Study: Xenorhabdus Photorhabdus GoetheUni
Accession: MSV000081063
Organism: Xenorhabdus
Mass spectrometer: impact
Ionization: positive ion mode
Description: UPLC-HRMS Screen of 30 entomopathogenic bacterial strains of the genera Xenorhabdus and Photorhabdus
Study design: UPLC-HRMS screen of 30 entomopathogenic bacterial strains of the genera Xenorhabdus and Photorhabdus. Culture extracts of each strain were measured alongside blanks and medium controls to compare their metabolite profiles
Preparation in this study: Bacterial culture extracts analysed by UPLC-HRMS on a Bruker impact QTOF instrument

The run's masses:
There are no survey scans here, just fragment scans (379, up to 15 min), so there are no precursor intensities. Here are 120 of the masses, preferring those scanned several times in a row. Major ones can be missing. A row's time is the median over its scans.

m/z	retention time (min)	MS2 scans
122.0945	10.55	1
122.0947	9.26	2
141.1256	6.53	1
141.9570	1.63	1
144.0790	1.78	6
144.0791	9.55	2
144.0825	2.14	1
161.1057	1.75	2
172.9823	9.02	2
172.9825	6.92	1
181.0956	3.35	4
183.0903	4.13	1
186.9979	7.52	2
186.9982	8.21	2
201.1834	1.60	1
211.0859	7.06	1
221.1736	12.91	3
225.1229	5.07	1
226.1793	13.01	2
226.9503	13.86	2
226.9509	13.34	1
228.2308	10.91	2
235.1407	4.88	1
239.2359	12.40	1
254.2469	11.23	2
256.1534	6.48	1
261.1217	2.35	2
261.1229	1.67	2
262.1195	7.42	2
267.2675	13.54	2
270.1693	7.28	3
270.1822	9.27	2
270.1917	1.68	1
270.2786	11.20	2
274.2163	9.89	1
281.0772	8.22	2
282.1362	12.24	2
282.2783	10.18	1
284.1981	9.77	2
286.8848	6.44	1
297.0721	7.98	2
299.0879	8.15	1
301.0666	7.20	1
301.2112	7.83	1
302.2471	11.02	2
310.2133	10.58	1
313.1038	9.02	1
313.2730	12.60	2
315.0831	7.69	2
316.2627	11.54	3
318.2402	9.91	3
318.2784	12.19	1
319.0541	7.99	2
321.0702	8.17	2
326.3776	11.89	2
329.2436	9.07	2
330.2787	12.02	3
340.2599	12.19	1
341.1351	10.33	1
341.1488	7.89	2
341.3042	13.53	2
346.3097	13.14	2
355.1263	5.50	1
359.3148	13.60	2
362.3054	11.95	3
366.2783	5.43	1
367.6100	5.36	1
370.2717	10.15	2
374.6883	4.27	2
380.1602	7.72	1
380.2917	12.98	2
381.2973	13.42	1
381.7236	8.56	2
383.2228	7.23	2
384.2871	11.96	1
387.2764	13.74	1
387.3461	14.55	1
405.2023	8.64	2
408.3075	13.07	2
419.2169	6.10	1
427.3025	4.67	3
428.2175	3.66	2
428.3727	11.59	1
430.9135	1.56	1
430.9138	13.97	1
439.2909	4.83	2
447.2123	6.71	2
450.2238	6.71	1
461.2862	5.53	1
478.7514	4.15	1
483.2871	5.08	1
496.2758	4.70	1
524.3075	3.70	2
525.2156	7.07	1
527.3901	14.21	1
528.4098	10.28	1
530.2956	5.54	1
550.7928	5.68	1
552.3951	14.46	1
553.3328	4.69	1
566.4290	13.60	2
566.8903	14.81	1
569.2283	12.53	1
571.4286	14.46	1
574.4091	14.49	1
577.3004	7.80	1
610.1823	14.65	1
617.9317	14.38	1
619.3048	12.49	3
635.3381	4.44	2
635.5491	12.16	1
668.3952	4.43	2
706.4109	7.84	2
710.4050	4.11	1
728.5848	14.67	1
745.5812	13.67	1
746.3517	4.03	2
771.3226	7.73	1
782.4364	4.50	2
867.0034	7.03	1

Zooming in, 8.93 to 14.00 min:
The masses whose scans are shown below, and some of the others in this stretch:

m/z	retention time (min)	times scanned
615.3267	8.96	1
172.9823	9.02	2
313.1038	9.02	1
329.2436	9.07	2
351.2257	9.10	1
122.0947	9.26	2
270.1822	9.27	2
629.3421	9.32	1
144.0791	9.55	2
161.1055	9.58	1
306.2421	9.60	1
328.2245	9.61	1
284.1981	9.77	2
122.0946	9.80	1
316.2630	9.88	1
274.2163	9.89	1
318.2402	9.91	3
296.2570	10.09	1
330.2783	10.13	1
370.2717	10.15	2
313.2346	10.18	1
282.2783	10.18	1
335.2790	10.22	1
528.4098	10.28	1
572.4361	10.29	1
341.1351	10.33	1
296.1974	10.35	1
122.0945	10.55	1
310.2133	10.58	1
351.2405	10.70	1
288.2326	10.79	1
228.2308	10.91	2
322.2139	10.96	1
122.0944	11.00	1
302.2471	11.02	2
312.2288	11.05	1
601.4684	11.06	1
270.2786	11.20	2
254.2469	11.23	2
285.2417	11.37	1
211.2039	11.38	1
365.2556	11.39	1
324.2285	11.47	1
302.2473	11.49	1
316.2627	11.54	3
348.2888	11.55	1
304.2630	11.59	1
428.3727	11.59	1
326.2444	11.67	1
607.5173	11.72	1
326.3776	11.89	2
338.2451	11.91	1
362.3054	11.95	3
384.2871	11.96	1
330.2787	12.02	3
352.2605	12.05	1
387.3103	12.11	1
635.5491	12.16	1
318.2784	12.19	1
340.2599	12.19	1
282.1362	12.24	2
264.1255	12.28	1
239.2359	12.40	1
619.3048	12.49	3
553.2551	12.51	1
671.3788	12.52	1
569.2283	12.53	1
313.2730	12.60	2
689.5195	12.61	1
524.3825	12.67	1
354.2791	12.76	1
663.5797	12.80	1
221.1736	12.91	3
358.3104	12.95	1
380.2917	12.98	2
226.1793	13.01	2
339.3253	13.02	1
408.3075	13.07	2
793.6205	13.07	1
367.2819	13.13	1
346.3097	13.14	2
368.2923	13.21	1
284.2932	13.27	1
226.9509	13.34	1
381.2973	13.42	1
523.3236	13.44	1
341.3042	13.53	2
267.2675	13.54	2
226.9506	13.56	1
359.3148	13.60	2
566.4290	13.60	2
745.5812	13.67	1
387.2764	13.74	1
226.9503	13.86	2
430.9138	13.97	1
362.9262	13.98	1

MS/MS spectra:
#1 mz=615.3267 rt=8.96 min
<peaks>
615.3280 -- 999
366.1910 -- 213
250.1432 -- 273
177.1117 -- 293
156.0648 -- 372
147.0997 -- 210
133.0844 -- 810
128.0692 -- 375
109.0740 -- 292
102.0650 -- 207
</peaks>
Low-mass fragments fit 156.0648 C7H10NO3+, 102.0650 C3H8N3O+.

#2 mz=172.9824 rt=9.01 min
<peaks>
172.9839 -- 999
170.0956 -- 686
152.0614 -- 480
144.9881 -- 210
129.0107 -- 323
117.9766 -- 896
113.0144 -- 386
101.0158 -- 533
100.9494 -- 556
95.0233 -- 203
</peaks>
No annotation.

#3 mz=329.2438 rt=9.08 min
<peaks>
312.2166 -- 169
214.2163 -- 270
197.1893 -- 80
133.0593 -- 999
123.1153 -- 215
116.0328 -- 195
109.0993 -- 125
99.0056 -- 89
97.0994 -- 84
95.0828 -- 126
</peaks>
Formula candidates: C17H33N2O4+ 0.76. Top candidate: [M+H]+ of C17H32N2O4. If C17H33N2O4+: fragment formulas: 133.0593 C4H9N2O3+, 123.1153 C9H15+, 116.0328 C4H6NO3+, 109.0993 C8H13+, 97.0994 C7H13+.

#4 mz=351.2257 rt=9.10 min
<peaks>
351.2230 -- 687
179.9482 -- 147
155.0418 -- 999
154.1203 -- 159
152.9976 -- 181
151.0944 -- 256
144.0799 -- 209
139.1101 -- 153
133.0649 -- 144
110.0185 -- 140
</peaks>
Best ion formula, uncertain: C17H32N2NaO4+. Another ion of the same compound would help confirm this.

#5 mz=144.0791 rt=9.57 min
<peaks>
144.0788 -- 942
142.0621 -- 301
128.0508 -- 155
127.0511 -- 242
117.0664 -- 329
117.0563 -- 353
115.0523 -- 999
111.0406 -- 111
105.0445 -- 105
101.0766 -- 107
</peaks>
Losses from the precursor: NH3 to 127.0511, HCN to 117.0664. Low-mass fragments fit 115.0523 C9H7+.

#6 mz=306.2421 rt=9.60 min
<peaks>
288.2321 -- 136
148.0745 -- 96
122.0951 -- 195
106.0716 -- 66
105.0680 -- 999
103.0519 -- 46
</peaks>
Ion formula C19H32NO2+; adduct and structure open. (p = 1.00). Likely class: Fatty Acyls.
Fragment ions: 105.0680 C8H9+; 122.0951 C8H12N+; 148.0745 C9H10NO+

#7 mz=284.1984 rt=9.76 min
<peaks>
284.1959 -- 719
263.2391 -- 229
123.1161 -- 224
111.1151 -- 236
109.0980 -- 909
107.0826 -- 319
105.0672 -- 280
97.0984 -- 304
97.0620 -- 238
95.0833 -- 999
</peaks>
Best ion formula, uncertain: C17H27NNaO+. Another ion of the same compound would help confirm this.

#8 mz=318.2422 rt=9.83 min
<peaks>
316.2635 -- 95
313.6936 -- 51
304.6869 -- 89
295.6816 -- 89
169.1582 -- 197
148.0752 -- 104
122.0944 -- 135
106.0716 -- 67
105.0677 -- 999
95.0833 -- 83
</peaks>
Ion C20H32NO2+, likely [M+H]+ of C20H31NO2; structure open. Much of the strong signal is not assigned to this ion.

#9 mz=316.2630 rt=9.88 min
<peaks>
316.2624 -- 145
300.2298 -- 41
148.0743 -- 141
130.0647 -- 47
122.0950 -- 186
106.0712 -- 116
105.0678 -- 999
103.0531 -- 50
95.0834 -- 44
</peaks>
Ion formula C21H34NO+; adduct and structure open. Another ion of the same compound would help confirm this. Much of the strong signal is not assigned to this ion.

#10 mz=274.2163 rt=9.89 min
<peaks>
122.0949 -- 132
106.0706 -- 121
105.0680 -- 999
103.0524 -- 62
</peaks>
Ion formula C18H28NO+; adduct and structure open. (p = 1.00).
Fragment ions: 103.0524 C8H7+; 105.0680 C8H9+; 122.0949 C8H12N+
Ranked candidates for C18H29NO2 [M+H-H2O]+: 3-hydroxydecanoyl phenethylamine, CCCCCCCC(O)CC(=O)NCCc1ccccc1 (in silico), p=0.14; 10-hydroxy-N-(2-phenylethyl)decanamide, O=C(CCCCCCCCCO)NCCc1ccccc1, p=0.03; none of these, p=0.83

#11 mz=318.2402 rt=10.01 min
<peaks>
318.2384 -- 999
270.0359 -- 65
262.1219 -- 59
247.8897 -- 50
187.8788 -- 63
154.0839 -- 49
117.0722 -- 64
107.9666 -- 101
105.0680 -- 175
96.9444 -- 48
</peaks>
Best ion formula, uncertain: C20H32NO2+. A better scan would help confirm this.

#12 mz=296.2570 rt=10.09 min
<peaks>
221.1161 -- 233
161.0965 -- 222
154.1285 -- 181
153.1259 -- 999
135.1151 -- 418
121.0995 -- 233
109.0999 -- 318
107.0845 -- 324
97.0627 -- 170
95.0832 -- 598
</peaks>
Ion formula C18H34NO2+; adduct and structure open. (p = 0.96).
Fragment ions: 107.0845 C8H11+; 109.0999 C8H13+; 121.0995 C9H13+; 135.1151 C10H15+; 153.1259 C10H17O+

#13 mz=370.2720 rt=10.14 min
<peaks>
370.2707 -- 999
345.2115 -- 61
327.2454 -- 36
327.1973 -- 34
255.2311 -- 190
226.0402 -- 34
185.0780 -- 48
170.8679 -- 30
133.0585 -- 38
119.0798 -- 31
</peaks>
Low-mass fragments fit 119.0798 C4H11N2O2+.

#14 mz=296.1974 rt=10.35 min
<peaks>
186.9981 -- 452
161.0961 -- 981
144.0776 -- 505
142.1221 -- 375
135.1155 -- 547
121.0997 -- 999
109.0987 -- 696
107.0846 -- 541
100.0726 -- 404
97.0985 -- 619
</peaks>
Ion formula C18H27NNaO+; adduct and structure open. Another ion of the same compound would help confirm this.

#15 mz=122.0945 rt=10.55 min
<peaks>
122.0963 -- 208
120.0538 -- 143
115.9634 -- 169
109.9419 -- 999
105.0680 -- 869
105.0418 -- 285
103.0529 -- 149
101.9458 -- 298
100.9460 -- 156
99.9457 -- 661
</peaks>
Losses from the precursor: NH3 to 105.0680. Low-mass fragments fit 105.0680 C8H9+.

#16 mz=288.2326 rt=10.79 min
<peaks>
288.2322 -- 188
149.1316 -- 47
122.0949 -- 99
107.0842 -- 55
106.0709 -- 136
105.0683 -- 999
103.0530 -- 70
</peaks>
Ion formula C19H30NO+; adduct and structure open. (p = 1.00).
Fragment ions: 103.0530 C8H7+; 105.0683 C8H9+; 107.0842 C8H11+; 122.0949 C8H12N+; 149.1316 C11H17+; 288.2322 precursor

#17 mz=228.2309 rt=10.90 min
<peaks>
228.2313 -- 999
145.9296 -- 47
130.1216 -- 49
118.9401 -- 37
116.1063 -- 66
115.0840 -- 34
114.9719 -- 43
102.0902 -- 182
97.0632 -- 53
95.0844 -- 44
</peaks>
Best ion formula, uncertain: C14H30NO+. (p = 0.66).
Fragment ions: 95.0844 C7H11+; 97.0632 C6H9O+; 102.0902 C5H12NO+; 116.1063 C6H14NO+; 130.1216 C7H16NO+; 228.2313 precursor
Ranked candidates for C14H29NO [M+H]+: Tetradecanamide, CCCCCCCCCCCCCC(N)=O, p=0.27; none of these, p=0.73

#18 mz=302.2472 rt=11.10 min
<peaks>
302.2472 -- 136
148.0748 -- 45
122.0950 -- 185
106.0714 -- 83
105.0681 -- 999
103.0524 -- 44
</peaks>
Ion formula C20H32NO+; adduct and structure open. (p = 1.00). Likely class: Fatty Acyls.
Fragment ions: 103.0524 C8H7+; 105.0681 C8H9+; 122.0950 C8H12N+; 148.0748 C9H10NO+; 302.2472 precursor

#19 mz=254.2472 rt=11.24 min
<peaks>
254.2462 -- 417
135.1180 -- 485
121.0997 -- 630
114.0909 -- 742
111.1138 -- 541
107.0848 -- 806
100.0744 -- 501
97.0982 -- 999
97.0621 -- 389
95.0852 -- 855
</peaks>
Ion formula C16H32NO+; adduct and structure open.

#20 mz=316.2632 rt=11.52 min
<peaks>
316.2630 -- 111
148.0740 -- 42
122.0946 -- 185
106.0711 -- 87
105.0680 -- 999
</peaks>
Ion formula C21H34NO+; adduct and structure open. (p = 1.00). Likely class: Fatty Acyls.
Fragment ions: 105.0680 C8H9+; 122.0946 C8H12N+; 148.0740 C9H10NO+; 316.2630 precursor

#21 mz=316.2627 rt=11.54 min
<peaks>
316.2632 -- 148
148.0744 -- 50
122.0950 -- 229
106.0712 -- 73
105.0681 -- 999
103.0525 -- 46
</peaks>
Ion formula C21H34NO+; adduct and structure open. (p = 1.00). Likely class: Fatty Acyls.
Fragment ions: 103.0525 C8H7+; 105.0681 C8H9+; 122.0950 C8H12N+; 148.0744 C9H10NO+; 316.2632 precursor

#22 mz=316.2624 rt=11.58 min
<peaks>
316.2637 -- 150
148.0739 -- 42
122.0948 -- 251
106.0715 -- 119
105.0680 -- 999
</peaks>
Ion formula C21H34NO+; adduct and structure open. (p = 1.00). Likely class: Fatty Acyls.
Fragment ions: 105.0680 C8H9+; 122.0948 C8H12N+; 148.0739 C9H10NO+; 316.2637 precursor

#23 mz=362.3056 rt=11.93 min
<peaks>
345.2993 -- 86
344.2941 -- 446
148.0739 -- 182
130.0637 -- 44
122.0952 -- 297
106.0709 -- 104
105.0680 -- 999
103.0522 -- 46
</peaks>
Ion formula C23H40NO2+; adduct and structure open. (p = 1.00). Likely class: Fatty Acyls.
Fragment ions: 103.0522 C8H7+; 105.0680 C8H9+; 122.0952 C8H12N+; 130.0637 C9H8N+; 148.0739 C9H10NO+

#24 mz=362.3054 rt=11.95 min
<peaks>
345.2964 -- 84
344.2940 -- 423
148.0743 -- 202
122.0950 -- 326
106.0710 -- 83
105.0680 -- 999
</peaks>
Ion formula C23H40NO2+; adduct and structure open. (p = 1.00). Likely class: Fatty Acyls.
Fragment ions: 105.0680 C8H9+; 122.0950 C8H12N+; 148.0743 C9H10NO+

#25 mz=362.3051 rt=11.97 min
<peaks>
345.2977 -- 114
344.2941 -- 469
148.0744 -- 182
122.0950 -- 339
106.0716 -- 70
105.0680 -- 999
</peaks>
Ion formula C23H40NO2+; adduct and structure open. (p = 1.00). Likely class: Fatty Acyls.
Fragment ions: 105.0680 C8H9+; 122.0950 C8H12N+; 148.0744 C9H10NO+

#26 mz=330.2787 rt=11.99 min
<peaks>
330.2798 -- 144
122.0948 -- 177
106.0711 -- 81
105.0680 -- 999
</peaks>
Ion formula C22H36NO+; adduct and structure open. (p = 1.00).
Fragment ions: 105.0680 C8H9+; 122.0948 C8H12N+

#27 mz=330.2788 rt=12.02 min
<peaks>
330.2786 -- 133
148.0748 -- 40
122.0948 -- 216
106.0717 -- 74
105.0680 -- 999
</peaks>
Ion formula C22H36NO+; adduct and structure open. (p = 1.00).
Fragment ions: 105.0680 C8H9+; 122.0948 C8H12N+; 148.0748 C9H10NO+; 330.2786 precursor

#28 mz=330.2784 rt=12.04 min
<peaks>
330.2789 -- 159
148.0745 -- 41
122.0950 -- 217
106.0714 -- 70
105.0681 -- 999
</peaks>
Ion formula C22H36NO+; adduct and structure open. (p = 1.00).
Fragment ions: 105.0681 C8H9+; 122.0950 C8H12N+; 148.0745 C9H10NO+; 330.2789 precursor

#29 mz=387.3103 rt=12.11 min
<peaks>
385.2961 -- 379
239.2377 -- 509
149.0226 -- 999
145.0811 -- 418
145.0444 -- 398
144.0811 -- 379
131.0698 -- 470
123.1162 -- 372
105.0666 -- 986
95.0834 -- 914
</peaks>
Low-mass fragments fit 131.0698 C6H11O3+, 123.1162 C9H15+.

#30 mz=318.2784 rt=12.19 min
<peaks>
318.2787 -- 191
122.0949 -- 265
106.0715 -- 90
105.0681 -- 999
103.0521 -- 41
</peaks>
Ion formula C21H36NO+; adduct and structure open. (p = 1.00). Likely class: Fatty Acyls.
Fragment ions: 105.0681 C8H9+; 122.0949 C8H12N+; 318.2787 precursor

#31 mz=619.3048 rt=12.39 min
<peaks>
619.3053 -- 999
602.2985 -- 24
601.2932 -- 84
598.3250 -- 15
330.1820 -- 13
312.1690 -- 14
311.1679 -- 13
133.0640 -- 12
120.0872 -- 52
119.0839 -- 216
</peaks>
Best formula C28H37F3N10O3 as [M+H]+; not identified further.
Fragment ions: 119.0839 C9H11+; 601.2932 C28H36F3N10O2+; 619.3053 precursor

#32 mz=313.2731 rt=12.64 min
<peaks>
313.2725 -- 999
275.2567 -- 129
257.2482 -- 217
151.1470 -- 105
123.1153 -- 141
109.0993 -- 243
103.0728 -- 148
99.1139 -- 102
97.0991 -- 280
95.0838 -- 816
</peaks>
Best ion formula, uncertain: C19H37O3+. A better scan would help confirm this. (p = 0.84).
Fragment ions: 95.0838 C7H11+; 109.0993 C8H13+; 123.1153 C9H15+; 151.1470 C11H19+; 275.2567 C16H35O3+; 313.2725 precursor

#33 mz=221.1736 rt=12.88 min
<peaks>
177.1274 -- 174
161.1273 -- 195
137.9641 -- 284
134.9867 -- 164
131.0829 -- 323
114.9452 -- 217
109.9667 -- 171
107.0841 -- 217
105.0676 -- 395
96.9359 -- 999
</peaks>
No annotation.

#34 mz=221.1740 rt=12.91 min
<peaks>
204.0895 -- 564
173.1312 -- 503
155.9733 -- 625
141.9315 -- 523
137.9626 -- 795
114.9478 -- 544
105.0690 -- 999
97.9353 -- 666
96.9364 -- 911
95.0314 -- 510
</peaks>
No confident match or formula.

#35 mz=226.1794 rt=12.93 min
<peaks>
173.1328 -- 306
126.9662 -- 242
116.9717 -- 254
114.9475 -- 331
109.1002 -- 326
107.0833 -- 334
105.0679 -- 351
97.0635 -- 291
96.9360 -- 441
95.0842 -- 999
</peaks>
Best ion formula, uncertain: C13H24NO2+. Much of the strong signal is not assigned to this ion.

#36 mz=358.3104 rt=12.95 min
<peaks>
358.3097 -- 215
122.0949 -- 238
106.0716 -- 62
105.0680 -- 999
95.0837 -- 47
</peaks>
Ion C24H40NO+, likely [M+H]+ of C24H39NO; structure open. (p = 0.95).
Fragment ions: 95.0837 C7H11+; 105.0680 C8H9+; 122.0949 C8H12N+; 358.3097 precursor

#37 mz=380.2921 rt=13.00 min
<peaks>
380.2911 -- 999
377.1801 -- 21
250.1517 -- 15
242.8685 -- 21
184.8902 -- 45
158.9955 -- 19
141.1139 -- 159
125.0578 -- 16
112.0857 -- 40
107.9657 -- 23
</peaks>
Comes out with scan 36, and the two masses fit one molecule, C24H39NO, as [M+H]+ there and [M+Na]+ here. That would make the ion C24H39NNaO+.

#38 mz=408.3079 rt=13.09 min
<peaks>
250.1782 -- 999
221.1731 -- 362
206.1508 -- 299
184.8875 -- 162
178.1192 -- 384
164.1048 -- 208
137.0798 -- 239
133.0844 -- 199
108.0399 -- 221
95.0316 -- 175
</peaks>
Formula candidates: C24H42NO4+ 0.23.

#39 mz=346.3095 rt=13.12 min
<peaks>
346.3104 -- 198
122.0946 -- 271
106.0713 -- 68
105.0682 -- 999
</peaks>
Ion C23H40NO+, likely [M+H]+ of C23H39NO; structure open. (p = 1.00). Likely class: Fatty Acyls.
Fragment ions: 105.0682 C8H9+; 122.0946 C8H12N+; 346.3104 precursor
Ranked candidates for C23H39NO [M+H]+: N-(2-phenylethyl)pentadecanamide, CCCCCCCCCCCCCCC(=O)NCCc1ccccc1, p=0.05; none of these, p=0.95

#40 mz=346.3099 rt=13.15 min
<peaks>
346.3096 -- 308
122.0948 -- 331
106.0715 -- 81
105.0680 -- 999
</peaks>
Ion C23H40NO+, likely [M+H]+ of C23H39NO; structure open. (p = 1.00). Likely class: Fatty Acyls.
Fragment ions: 105.0680 C8H9+; 122.0948 C8H12N+; 346.3096 precursor
Ranked candidates for C23H39NO [M+H]+: N-(2-phenylethyl)pentadecanamide, CCCCCCCCCCCCCCC(=O)NCCc1ccccc1, p=0.05; none of these, p=0.95

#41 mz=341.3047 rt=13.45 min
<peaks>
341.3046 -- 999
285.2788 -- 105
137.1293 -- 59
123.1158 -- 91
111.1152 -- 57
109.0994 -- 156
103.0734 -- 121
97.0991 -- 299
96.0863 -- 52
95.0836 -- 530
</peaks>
Low-mass fragments fit 123.1158 C9H15+, 111.1152 C8H15+, 109.0994 C8H13+.

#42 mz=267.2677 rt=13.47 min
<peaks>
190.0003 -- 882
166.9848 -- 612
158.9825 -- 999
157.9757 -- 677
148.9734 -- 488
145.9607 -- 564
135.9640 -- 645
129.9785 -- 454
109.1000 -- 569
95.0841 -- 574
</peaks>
Best ion formula, uncertain: C18H35O+. A better scan would help confirm this. Much of the strong signal is not assigned to this ion.

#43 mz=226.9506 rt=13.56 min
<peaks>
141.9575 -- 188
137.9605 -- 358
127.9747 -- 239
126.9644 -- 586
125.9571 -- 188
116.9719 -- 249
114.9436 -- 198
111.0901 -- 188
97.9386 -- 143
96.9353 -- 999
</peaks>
Reads as salt cluster ion. (p = 0.65)

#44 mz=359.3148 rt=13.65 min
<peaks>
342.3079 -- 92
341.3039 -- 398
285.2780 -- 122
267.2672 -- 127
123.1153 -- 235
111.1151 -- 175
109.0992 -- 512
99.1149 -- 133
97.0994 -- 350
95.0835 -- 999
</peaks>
Ion formula C21H43O4+; adduct and structure open.

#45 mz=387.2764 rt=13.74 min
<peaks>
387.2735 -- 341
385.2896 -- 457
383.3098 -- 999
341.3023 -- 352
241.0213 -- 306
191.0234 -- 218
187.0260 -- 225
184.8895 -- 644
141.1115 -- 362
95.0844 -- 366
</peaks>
Low-mass fragments fit 141.1115 C6H13N4+, 95.0844 C7H11+.

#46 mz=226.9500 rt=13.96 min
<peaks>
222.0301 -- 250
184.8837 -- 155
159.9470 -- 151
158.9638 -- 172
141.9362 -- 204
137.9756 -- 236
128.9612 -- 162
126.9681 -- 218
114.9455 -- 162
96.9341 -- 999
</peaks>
Reads as salt cluster ion. (p = 0.65)

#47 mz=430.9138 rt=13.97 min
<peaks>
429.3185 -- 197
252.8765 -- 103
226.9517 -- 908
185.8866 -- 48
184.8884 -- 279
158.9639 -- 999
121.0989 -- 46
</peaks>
Reads as salt cluster ion. (p = 0.80)

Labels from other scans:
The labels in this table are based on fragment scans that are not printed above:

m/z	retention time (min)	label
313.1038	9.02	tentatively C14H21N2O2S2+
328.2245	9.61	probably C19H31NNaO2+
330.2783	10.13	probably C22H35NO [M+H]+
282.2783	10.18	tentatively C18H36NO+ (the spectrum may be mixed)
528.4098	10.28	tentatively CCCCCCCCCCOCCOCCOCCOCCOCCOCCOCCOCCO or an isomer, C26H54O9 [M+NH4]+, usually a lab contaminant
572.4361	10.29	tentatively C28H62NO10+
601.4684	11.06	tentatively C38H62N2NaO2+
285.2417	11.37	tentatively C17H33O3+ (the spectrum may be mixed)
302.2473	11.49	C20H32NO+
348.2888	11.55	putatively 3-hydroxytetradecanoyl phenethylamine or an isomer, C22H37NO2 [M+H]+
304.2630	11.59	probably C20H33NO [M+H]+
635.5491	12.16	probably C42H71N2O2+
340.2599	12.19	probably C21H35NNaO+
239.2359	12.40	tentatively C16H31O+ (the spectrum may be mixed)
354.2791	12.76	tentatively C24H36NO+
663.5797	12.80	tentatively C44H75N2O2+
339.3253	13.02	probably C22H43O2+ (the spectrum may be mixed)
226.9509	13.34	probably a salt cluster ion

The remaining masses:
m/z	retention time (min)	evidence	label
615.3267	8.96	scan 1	unassigned
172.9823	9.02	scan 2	unassigned
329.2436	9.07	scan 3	unassigned
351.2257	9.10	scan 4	tentatively C17H32N2NaO4+
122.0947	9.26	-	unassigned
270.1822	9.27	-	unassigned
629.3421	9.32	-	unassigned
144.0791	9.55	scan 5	unassigned
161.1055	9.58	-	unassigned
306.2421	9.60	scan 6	C19H32NO2+
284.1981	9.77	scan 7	tentatively C17H27NNaO+
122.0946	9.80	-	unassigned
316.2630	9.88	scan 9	probably C21H34NO+ (the spectrum may be mixed)
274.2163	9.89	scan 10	C18H28NO+
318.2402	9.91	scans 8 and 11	probably C20H31NO2 [M+H]+ (the spectrum may be mixed)
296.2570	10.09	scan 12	C18H34NO2+
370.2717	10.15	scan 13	unassigned
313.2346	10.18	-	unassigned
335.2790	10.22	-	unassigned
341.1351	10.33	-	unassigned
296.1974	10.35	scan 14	probably C18H27NNaO+
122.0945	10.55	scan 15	unassigned
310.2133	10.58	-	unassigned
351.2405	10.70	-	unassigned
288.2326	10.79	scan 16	C19H30NO+
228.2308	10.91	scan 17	tentatively C14H30NO+
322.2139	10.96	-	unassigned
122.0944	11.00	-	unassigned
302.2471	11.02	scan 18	C20H32NO+
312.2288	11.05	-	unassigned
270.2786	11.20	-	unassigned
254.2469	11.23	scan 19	probably C16H32NO+
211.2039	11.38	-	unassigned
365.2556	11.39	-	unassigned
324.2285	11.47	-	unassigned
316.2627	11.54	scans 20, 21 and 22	C21H34NO+
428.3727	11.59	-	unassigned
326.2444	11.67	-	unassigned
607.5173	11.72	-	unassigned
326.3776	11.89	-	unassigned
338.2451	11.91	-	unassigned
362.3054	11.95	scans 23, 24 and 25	C23H40NO2+
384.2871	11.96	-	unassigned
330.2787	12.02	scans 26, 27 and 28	C22H36NO+
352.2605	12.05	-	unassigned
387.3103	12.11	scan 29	unassigned
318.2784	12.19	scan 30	C21H36NO+
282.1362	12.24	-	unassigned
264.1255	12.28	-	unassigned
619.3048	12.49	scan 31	probably C28H37F3N10O3 [M+H]+
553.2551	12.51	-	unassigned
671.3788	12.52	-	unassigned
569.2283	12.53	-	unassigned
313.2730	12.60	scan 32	tentatively C19H37O3+
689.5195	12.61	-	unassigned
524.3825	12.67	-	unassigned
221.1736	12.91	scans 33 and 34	unassigned
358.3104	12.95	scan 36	probably C24H39NO [M+H]+
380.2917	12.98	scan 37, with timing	probably [M+Na]+ of the molecule that gives 358.3104 (C24H39NO)
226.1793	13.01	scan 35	tentatively C13H24NO2+ (the spectrum may be mixed)
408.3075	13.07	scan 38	unassigned
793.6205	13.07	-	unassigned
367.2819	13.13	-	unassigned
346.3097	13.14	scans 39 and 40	probably C23H39NO [M+H]+
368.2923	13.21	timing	probably [M+Na]+ of the molecule that gives 346.3097 (C23H39NO)
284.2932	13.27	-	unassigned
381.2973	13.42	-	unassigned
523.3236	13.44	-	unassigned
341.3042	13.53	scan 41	unassigned
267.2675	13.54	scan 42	tentatively C18H35O+ (the spectrum may be mixed)
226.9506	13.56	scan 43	probably a salt cluster ion
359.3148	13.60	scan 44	probably C21H43O4+
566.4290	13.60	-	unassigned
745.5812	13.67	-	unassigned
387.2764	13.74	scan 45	unassigned
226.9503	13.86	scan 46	probably a salt cluster ion
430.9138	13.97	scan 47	probably a salt cluster ion
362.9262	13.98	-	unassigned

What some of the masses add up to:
- At 12.95 min, 2 masses probably come from one molecule, C24H39NO: 358.3104 [M+H]+ and 380.2917 [M+Na]+.
- At 13.14 min, 2 masses probably come from one molecule, C23H39NO: 346.3097 [M+H]+ and 368.2923 [M+Na]+.